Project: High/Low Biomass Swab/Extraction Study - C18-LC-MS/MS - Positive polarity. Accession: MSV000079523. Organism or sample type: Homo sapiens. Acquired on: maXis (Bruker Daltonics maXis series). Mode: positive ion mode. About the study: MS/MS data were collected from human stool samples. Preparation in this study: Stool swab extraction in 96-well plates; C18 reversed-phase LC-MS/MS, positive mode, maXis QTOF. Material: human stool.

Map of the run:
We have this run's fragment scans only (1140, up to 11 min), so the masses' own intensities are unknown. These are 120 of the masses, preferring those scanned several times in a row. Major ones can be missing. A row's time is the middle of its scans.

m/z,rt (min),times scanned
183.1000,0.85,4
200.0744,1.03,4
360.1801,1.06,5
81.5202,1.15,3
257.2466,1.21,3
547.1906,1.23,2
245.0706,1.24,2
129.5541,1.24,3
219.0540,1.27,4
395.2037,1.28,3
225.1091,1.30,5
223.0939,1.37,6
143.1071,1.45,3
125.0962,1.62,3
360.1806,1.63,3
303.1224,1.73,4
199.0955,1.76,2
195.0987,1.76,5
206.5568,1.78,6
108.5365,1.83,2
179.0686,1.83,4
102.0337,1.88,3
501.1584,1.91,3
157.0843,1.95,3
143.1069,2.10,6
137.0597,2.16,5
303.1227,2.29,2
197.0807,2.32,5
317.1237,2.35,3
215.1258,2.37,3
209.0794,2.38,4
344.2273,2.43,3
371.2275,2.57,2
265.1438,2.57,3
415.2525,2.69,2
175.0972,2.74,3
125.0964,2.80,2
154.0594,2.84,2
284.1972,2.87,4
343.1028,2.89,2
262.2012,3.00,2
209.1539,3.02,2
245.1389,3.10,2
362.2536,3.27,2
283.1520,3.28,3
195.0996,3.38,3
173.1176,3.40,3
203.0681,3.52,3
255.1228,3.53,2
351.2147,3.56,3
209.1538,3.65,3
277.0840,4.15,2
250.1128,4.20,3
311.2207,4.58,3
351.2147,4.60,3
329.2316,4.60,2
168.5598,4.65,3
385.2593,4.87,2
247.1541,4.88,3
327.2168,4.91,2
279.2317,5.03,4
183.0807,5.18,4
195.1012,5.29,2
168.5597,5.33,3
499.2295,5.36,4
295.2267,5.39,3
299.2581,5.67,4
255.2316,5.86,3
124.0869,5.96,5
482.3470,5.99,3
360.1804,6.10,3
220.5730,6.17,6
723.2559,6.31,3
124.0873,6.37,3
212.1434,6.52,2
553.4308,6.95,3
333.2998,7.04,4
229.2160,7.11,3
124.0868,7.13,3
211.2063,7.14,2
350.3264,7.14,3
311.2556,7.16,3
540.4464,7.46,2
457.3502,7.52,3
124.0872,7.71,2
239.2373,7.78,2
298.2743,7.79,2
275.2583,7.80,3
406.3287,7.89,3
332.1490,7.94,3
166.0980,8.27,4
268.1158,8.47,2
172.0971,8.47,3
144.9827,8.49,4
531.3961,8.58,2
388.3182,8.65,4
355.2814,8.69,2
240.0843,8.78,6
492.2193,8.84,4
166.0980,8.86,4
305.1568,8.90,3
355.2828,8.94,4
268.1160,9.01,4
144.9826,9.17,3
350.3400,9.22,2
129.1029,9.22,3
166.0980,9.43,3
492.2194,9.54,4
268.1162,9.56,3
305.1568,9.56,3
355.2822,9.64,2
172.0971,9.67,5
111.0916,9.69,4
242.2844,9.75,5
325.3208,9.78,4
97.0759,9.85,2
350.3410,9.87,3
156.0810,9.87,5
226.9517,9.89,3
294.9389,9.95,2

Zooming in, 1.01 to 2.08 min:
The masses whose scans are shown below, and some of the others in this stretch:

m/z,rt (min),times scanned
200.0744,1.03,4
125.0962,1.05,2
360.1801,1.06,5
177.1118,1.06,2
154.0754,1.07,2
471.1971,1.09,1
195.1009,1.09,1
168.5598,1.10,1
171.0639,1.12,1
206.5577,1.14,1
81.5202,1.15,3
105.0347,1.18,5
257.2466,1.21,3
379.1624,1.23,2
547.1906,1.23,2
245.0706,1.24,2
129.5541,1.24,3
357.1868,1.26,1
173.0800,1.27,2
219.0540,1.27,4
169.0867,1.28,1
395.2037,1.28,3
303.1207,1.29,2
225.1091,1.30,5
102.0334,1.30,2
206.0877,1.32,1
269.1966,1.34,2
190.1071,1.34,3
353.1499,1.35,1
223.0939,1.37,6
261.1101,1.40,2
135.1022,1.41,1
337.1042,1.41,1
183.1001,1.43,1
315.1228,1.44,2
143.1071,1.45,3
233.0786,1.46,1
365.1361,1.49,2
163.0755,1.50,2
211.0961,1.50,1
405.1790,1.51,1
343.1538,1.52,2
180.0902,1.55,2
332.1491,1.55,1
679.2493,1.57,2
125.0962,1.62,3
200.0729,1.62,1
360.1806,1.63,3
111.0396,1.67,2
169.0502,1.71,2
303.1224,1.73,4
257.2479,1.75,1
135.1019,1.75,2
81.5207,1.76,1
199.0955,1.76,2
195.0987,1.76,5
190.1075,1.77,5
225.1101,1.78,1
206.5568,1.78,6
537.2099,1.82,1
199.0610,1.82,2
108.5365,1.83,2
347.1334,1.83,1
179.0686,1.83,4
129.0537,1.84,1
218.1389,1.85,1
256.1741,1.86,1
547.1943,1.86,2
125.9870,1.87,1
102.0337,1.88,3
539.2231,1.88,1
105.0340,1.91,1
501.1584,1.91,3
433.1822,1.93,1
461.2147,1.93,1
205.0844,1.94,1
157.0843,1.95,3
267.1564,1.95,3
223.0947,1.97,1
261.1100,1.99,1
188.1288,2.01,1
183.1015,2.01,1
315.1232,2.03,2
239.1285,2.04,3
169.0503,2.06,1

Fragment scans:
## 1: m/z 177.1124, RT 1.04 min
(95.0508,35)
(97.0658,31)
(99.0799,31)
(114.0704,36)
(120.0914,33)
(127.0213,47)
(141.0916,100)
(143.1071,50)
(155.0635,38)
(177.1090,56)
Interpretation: Precursor loses 2 H2O to 141.0916.

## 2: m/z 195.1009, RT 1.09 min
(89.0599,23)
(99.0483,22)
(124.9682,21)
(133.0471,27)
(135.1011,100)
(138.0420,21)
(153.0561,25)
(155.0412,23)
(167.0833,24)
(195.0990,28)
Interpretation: By mass alone: 89.0599 C4H9O2+. Often a marker: 89.0599 (polyethylene glycol unit); isomers are possible.

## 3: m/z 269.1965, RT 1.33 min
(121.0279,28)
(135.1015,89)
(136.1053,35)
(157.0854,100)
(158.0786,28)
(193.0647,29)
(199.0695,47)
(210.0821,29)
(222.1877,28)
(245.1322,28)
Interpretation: The ion at 135.1015 would be the monomer if this is a proton-bound dimer. By mass alone: 135.1015 C6H15O3+.

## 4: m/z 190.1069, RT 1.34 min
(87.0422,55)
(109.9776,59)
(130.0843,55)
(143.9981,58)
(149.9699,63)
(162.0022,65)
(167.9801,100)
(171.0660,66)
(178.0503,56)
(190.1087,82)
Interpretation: Best ion formula, uncertain: C8H16NO4+. A better scan would help confirm this. Much of the strong signal is not assigned to this ion.

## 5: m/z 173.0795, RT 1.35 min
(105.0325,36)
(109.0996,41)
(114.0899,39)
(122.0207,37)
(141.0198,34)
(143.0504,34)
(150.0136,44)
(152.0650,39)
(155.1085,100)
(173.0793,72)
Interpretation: Best ion formula, uncertain: C8H13O4+. The call may need more than this one scan. Much of the strong signal is not assigned to this ion.

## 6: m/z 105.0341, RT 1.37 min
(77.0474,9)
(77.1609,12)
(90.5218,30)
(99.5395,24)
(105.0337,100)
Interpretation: Best ion formula, uncertain: C7H5O+. A better scan would help confirm this.

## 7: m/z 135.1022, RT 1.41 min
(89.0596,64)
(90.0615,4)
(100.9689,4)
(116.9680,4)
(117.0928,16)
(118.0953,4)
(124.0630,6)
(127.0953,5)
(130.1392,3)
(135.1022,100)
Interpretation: [M+H]+ of C6H14O3, probably 2-(2-Ethoxyethoxy)ethanol, CCOCCOCCO. Estimated probability 0.75. Class: Organooxygen compounds. A better scan would help confirm this.
Fragment ions:
- 135.1022 = C6H15O3+ precursor
- 89.0596 = C4H9O2+
Candidates for C6H14O3 [M+H]+, with the chance of each:
- 2-(2-Ethoxyethoxy)ethanol, CCOCCOCCO (75%)
- not listed (25%)

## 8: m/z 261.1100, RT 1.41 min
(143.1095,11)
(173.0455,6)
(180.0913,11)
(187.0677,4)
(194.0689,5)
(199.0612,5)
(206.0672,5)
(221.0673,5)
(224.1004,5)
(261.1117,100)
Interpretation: Best ion formula, uncertain: C13H18NaO4+. Another ion of the same compound would help confirm this.

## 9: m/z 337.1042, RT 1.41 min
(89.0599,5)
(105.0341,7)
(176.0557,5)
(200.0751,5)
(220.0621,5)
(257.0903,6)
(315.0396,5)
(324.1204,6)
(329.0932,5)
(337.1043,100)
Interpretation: Best ion formula, uncertain: C18H18NaO5+. Another ion of the same compound would help confirm this.

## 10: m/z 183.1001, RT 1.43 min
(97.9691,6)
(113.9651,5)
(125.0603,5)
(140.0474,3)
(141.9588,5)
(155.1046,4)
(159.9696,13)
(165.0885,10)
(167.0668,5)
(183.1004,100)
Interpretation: Best ion formula, uncertain: C10H15O3+. The call may need more than this one scan.

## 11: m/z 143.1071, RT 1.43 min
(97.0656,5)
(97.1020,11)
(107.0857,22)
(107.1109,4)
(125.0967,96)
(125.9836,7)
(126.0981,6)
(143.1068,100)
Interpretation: C8H15O2+; most likely C8H14O2 as [M+H]+. No structure assigned. Estimated probability 0.91.
Fragment ions:
- 143.1068 = C8H15O2+ precursor
- 125.0967 = C8H13O+
- 107.0857 = C8H11+
- 97.1020 = C7H13+
- 97.0656 = C6H9O+
Candidates for C8H14O2 [M+H]+, with the chance of each:
- CCCC1CCCC(=O)O1 (14%)
- 2-hydroxy-2,5,5-trimethylcyclopentan-1-one, CC1(C)CCC(C)(O)C1=O (4%)
- gamma-Octanolactone, CCCCC1CCC(=O)O1 (3%)
- 3,6-Octanedione, CCC(=O)CCC(=O)CC (3%)
- not listed (76%)

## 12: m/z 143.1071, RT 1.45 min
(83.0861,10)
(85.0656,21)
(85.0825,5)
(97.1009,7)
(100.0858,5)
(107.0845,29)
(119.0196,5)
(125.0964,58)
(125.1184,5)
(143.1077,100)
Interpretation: C8H15O2+; most likely C8H14O2 as [M+H]+. No structure assigned. A better scan would help confirm this. Estimated probability 0.70.
Fragment ions:
- 143.1077 = C8H15O2+ precursor
- 125.0964 = C8H13O+
- 107.0845 = C8H11+
- 97.1009 = C7H13+
- 85.0656 = C5H9O+
- 83.0861 = C6H11+
Candidates for C8H14O2 [M+H]+, with the chance of each:
- 4,6-dimethyloxepan-2-one, CC1COC(=O)CC(C)C1 (6%)
- CCCC1CCCC(=O)O1 (5%)
- 4-butyl-2-methylidene-1,3-dioxolane, C=C1OCC(CCCC)O1 (3%)
- not listed (86%)

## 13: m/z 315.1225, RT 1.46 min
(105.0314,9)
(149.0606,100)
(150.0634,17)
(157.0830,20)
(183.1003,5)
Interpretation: [M+H]+ of C18H18O5; probably Diethylene glycol dibenzoate, O=C(OCCOCCOC(=O)c1ccccc1)c1ccccc1 or a near isomer. Estimated probability 0.82.
Fragment ions:
- 183.1003 = C10H15O3+
- 149.0606 = C9H9O2+
Candidates for C18H18O5 [M+H]+, with the chance of each:
- Diethylene glycol dibenzoate, O=C(OCCOCCOC(=O)c1ccccc1)c1ccccc1 (40%)
- not listed (60%)

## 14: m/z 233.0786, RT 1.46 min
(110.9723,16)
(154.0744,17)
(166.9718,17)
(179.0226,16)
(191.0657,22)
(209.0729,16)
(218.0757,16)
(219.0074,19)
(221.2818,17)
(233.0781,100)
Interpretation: Best ion formula, uncertain: C11H14NaO4+. Another ion of the same compound would help confirm this. Much of the strong signal is not assigned to this ion.

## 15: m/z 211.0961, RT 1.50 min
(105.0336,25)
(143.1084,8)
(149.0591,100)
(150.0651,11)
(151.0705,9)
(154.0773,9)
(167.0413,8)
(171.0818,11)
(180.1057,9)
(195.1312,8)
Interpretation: C11H15O4+; most likely C11H14O4 as [M+H]+. No structure assigned. A better scan would help confirm this. Estimated probability 0.74.
Fragment ions:
- 149.0591 = C9H9O2+
- 105.0336 = C7H5O+
Candidates for C11H14O4 [M+H]+, with the chance of each:
- 2-(2-Hydroxyethoxy)ethyl benzoate, O=C(OCCOCCO)c1ccccc1 (28%)
- not listed (72%)

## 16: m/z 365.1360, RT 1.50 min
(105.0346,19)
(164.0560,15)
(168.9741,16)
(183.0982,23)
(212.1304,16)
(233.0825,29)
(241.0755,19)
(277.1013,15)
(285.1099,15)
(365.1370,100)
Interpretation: Composition C20H22NaO5+; not identified further. Another ion of the same compound would help confirm this.

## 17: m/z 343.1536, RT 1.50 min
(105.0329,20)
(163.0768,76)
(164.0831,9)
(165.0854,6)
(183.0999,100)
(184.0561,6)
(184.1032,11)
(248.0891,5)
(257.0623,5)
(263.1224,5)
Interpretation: Best ion formula, uncertain: C20H23O5+.

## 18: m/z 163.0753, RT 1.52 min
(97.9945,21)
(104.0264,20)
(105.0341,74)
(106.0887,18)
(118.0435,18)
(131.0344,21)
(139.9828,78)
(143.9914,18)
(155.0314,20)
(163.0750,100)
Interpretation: Best ion formula, uncertain: C10H11O2+. Possibly formed in the source. Much of the strong signal is not assigned to this ion.

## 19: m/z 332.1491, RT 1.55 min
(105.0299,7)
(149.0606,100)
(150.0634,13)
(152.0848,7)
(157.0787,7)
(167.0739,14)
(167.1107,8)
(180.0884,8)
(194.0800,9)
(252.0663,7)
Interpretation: Best ion formula, uncertain: C18H22NO5+. Estimated probability 0.57.
Fragment ions:
- 252.0663 = C15H10NO3+
- 194.0800 = C10H12NO3+
- 180.0884 = C6H14NO5+
- 149.0606 = C9H9O2+

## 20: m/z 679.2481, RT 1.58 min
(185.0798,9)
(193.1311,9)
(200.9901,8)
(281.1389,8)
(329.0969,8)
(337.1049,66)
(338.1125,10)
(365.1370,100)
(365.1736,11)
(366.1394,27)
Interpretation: Best ion formula, uncertain: C35H35N8O5S+. Estimated probability 0.57.
Candidates for C35H34N8O5S [M+H]+, with the chance of each:
- [C-]#[N+]C(=Cc1cc2c(s1)-c1ccc(N(C)CCOC(=O)NCc3ccc(COc4nc(N)nc5nc[nH]c45)cc3)cc1C2(C)C)C(=O)OC (29%)
- COC(=O)C(C#N)=Cc1cc2c(s1)-c1ccc(N(C)CCOC(=O)NCc3ccc(COc4nc(N)nc5nc[nH]c45)cc3)cc1C2(C)C (11%)
- not listed (60%)

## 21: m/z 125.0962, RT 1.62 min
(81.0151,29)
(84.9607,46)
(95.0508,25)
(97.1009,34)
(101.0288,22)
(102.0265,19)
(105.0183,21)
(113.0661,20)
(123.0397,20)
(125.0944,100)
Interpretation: Precursor loses CO to 97.1009. By mass alone: 97.1009 C7H13+.

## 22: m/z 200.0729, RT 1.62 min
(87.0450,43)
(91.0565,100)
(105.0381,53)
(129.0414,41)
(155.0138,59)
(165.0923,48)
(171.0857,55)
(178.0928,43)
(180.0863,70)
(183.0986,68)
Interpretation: Best ion formula, uncertain: C9H14NO2S+. A better scan would help confirm this. Much of the strong signal is not assigned to this ion.

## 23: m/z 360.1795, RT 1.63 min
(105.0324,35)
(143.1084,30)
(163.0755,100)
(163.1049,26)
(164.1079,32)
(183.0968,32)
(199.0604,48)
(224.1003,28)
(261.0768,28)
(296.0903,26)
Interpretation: Best ion formula, uncertain: C20H26NO5+. A better scan would help confirm this. Much of the strong signal is not assigned to this ion.

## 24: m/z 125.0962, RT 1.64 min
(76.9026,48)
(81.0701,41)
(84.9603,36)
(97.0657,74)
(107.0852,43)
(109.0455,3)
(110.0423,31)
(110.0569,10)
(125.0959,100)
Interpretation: Composition C8H13O+; not identified further. Estimated probability 0.92.
Fragment ions:
- 125.0959 = C8H13O+ precursor
- 107.0852 = C8H11+
- 97.0657 = C6H9O+
- 81.0701 = C6H9+
Candidates for C8H12O [M+H]+, with the chance of each:
- 1-ethenylcyclohex-3-en-1-ol, C=CC1(O)CC=CCC1 (8%)
- 4-ethenyl-5,5-dimethyl-2H-furan, C=CC1=CCOC1(C)C (5%)
- 4,5-dimethylcyclohex-2-en-1-one, CC1C=CC(=O)CC1C (5%)
- 2-ethylcyclohex-2-en-1-one, CCC1=CCCCC1=O (4%)
- 2-ethenyl-6-methyl-3,4-dihydro-2H-pyran, C=CC1CCC=C(C)O1 (3%)
- not listed (75%)

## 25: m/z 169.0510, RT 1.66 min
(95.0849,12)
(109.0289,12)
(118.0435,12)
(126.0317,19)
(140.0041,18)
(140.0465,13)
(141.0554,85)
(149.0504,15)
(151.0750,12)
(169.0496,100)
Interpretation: Best ion formula, uncertain: C8H9O4+. A better scan would help confirm this.

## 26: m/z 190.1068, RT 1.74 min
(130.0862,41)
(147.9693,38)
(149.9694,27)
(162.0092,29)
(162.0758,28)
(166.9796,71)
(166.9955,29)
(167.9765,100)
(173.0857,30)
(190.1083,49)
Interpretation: Composition C8H16NO4+; not identified further. A better scan would help confirm this. Much of the strong signal is not assigned to this ion.

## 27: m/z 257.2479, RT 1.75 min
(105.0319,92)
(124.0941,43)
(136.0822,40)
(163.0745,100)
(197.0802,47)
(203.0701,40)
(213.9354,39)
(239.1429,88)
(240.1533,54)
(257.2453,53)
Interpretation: Best ion formula, uncertain: C16H33O2+. A better scan would help confirm this. Much of the strong signal is not assigned to this ion.

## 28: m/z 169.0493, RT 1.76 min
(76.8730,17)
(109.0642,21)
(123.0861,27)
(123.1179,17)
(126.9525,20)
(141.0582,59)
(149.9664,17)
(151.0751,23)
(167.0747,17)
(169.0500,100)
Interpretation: Best ion formula, uncertain: C8H9O4+. A better scan would help confirm this.

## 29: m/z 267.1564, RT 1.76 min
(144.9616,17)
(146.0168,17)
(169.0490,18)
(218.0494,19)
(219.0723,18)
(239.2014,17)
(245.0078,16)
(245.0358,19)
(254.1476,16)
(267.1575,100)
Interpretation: Best ion formula, uncertain: C13H24NaO4+. The call may need more than this one scan. Much of the strong signal is not assigned to this ion.

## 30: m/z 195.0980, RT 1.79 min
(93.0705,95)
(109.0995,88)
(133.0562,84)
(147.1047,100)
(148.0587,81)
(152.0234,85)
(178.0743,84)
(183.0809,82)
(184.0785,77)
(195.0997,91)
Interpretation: Best ion formula, uncertain: C9H16NaO3+. Another ion of the same compound would help confirm this.

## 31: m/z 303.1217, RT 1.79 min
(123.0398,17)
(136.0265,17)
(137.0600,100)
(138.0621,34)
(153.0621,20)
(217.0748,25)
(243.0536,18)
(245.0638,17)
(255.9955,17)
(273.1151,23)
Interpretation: Best ion formula, uncertain: C17H19O5+. A better scan would help confirm this. Much of the strong signal is not assigned to this ion.

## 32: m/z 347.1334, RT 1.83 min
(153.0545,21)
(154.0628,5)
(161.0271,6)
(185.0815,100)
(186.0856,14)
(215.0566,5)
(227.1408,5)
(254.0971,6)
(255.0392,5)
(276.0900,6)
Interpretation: C15H23O9+; most likely C15H22O9 as [M+H]+. No structure assigned. Estimated probability 0.79.
Fragment ions:
- 215.0566 = C9H11O6+
- 185.0815 = C9H13O4+
- 153.0545 = C8H9O3+

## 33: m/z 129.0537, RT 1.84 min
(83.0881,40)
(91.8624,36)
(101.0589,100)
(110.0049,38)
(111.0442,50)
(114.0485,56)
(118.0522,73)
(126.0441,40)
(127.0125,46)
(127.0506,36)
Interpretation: Precursor loses H2O to 111.0442, CO to 101.0589.

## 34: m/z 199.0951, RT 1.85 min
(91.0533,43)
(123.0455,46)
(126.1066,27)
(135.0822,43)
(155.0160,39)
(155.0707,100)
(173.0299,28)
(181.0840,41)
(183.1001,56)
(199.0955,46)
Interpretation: Best ion formula, uncertain: C10H15O4+. A better scan would help confirm this. Much of the strong signal is not assigned to this ion.

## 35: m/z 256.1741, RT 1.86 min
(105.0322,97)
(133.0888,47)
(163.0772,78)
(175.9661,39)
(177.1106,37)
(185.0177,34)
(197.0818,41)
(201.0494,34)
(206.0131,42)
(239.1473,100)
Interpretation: Precursor loses NH3 to 239.1473.

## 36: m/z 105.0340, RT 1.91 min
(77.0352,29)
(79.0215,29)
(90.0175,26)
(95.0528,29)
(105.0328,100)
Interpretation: Best ion formula, uncertain: C7H5O+. A better scan would help confirm this.

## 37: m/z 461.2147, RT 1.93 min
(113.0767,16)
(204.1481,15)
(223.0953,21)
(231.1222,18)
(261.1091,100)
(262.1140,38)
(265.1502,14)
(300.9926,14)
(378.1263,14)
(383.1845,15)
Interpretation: No annotation.

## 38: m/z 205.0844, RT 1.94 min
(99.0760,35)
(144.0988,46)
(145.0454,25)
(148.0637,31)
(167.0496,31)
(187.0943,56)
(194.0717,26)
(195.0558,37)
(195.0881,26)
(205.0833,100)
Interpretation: Best ion formula, uncertain: C10H14NaO3+. Another ion of the same compound would help confirm this. Much of the strong signal is not assigned to this ion.

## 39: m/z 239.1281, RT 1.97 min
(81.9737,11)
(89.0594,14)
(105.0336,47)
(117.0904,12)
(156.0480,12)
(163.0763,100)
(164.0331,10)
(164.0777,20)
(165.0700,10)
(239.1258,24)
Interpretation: C13H19O4+; most likely C13H18O4 as [M+H]+. No structure assigned. Estimated probability 0.81. Class: Benzene and substituted derivatives.
Fragment ions:
- 239.1258 = C13H19O4+ precursor
- 163.0763 = C10H11O2+
- 117.0904 = C6H13O2+
- 105.0336 = C7H5O+
- 89.0594 = C4H9O2+
Candidates for C13H18O4 [M+H]+, with the chance of each:
- 1-(2-hydroxypropoxy)propan-2-yl benzoate, CC(O)COCC(C)OC(=O)c1ccccc1 (35%)
- 1-(1-hydroxypropan-2-yloxy)propan-2-yl benzoate, CC(CO)OCC(C)OC(=O)c1ccccc1 (7%)
- not listed (58%)

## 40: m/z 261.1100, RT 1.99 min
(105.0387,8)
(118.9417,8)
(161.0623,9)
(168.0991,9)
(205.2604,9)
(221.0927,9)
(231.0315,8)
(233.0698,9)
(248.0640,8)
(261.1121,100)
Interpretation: Best ion formula, uncertain: C13H18NaO4+. Another ion of the same compound would help confirm this.

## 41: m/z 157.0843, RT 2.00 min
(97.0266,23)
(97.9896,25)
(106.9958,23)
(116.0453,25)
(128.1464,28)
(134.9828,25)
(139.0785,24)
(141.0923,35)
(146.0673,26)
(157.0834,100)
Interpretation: Not annotated.

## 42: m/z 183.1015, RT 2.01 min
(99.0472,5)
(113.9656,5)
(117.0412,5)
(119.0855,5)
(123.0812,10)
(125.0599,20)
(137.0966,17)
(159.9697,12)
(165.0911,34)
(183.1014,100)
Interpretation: Composition C10H15O3+; not identified further. Estimated probability 1.00.
Fragment ions:
- 183.1014 = C10H15O3+ precursor
- 165.0911 = C10H13O2+
- 137.0966 = C9H13O+
- 125.0599 = C7H9O2+
- 123.0812 = C8H11O+
- 119.0855 = C9H11+

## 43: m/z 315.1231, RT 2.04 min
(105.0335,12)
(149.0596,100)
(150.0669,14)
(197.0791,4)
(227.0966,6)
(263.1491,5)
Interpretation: C18H19O5+; most likely C18H18O5 as [M+H]+. No structure assigned. Estimated probability 0.80.
Fragment ions:
- 149.0596 = C9H9O2+
- 105.0335 = C7H5O+
Candidates for C18H18O5 [M+H]+, with the chance of each:
- Diethylene glycol dibenzoate, O=C(OCCOCCOC(=O)c1ccccc1)c1ccccc1 (31%)
- not listed (69%)

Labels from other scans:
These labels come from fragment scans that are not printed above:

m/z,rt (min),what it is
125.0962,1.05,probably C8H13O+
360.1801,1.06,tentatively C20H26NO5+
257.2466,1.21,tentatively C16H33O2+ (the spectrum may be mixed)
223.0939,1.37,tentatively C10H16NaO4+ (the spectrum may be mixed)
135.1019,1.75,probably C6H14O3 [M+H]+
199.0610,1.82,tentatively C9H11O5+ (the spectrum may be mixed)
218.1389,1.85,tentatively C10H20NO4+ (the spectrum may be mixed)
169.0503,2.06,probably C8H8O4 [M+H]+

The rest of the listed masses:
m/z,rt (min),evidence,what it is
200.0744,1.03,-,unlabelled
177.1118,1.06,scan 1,unlabelled
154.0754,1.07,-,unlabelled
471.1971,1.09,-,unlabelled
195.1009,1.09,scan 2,unlabelled
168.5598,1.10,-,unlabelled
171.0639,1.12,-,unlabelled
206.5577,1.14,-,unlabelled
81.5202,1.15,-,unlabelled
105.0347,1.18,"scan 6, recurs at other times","tentatively C7H5O+ (perhaps background, or a peak's tail)"
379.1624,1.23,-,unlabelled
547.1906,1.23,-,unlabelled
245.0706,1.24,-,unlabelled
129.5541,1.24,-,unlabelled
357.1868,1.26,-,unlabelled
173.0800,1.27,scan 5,tentatively C8H13O4+ (the spectrum may be mixed)
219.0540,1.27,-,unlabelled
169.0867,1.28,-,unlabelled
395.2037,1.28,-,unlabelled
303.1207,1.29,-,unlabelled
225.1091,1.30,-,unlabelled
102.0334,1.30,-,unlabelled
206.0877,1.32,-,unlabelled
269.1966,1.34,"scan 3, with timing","probably [2M+H]+ of the molecule that gives 135.1022 (likely 2-(2-Ethoxyethoxy)ethanol), usually a lab contaminant"
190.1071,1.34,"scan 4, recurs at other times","tentatively C8H16NO4+ (the spectrum may be mixed) (perhaps background, or a peak's tail)"
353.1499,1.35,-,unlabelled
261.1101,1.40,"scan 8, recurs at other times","tentatively C13H18NaO4+ (perhaps background, or a peak's tail)"
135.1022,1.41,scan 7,"likely 2-(2-Ethoxyethoxy)ethanol, C6H14O3 [M+H]+, usually a lab contaminant"
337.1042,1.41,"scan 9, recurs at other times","tentatively C18H18NaO5+ (perhaps background, or a peak's tail)"
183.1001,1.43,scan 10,tentatively C10H15O3+
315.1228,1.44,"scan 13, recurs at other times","likely Diethylene glycol dibenzoate or an isomer, C18H18O5 [M+H]+, usually a lab contaminant (perhaps background, or a peak's tail)"
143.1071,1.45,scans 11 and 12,probably C8H14O2 [M+H]+
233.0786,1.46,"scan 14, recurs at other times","tentatively C11H14NaO4+ (the spectrum may be mixed) (perhaps background, or a peak's tail)"
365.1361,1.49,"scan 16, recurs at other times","probably C20H22NaO5+ (perhaps background, or a peak's tail)"
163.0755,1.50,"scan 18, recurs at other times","tentatively C10H11O2+ (the spectrum may be mixed) (perhaps background, or a peak's tail)"
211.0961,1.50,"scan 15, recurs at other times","probably C11H14O4 [M+H]+ (perhaps background, or a peak's tail)"
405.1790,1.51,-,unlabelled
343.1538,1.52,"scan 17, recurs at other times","tentatively C20H23O5+ (perhaps background, or a peak's tail)"
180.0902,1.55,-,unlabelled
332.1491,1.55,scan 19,tentatively C18H22NO5+
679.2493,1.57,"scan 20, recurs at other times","tentatively C35H35N8O5S+ (perhaps background, or a peak's tail)"
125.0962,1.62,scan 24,C8H13O+
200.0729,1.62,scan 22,tentatively C9H14NO2S+ (the spectrum may be mixed)
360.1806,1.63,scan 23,tentatively C20H26NO5+ (the spectrum may be mixed)
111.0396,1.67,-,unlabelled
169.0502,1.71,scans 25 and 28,tentatively C8H9O4+
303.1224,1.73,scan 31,tentatively C17H19O5+ (the spectrum may be mixed)
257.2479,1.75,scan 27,tentatively C16H33O2+ (the spectrum may be mixed)
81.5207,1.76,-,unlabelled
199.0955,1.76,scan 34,tentatively C10H15O4+ (the spectrum may be mixed)
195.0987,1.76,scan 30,tentatively C9H16NaO3+
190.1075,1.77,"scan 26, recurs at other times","probably C8H16NO4+ (the spectrum may be mixed) (perhaps background, or a peak's tail)"
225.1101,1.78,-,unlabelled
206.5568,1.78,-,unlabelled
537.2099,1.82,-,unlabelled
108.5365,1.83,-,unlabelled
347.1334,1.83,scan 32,probably C15H22O9 [M+H]+
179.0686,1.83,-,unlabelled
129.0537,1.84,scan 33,unlabelled
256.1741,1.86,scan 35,unlabelled
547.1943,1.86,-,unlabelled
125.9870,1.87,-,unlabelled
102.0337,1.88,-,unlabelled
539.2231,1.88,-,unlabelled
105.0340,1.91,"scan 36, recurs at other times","tentatively C7H5O+ (perhaps background, or a peak's tail)"
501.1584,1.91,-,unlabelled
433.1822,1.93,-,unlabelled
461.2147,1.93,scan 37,unlabelled
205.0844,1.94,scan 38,tentatively C10H14NaO3+ (the spectrum may be mixed)
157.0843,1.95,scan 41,unlabelled
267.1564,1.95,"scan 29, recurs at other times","tentatively C13H24NaO4+ (the spectrum may be mixed) (perhaps background, or a peak's tail)"
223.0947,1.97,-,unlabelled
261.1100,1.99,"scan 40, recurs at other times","tentatively C13H18NaO4+ (perhaps background, or a peak's tail)"
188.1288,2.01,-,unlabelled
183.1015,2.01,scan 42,C10H15O3+
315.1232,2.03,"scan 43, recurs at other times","probably C18H18O5 [M+H]+ (perhaps background, or a peak's tail)"
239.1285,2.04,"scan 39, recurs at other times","probably C13H18O4 [M+H]+ (perhaps background, or a peak's tail)"

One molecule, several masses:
- At 1.41 min, 2 masses probably come from one molecule, likely 2-(2-Ethoxyethoxy)ethanol (C6H14O3), usually a lab contaminant: 135.1022 [M+H]+ and 269.1966 [2M+H]+.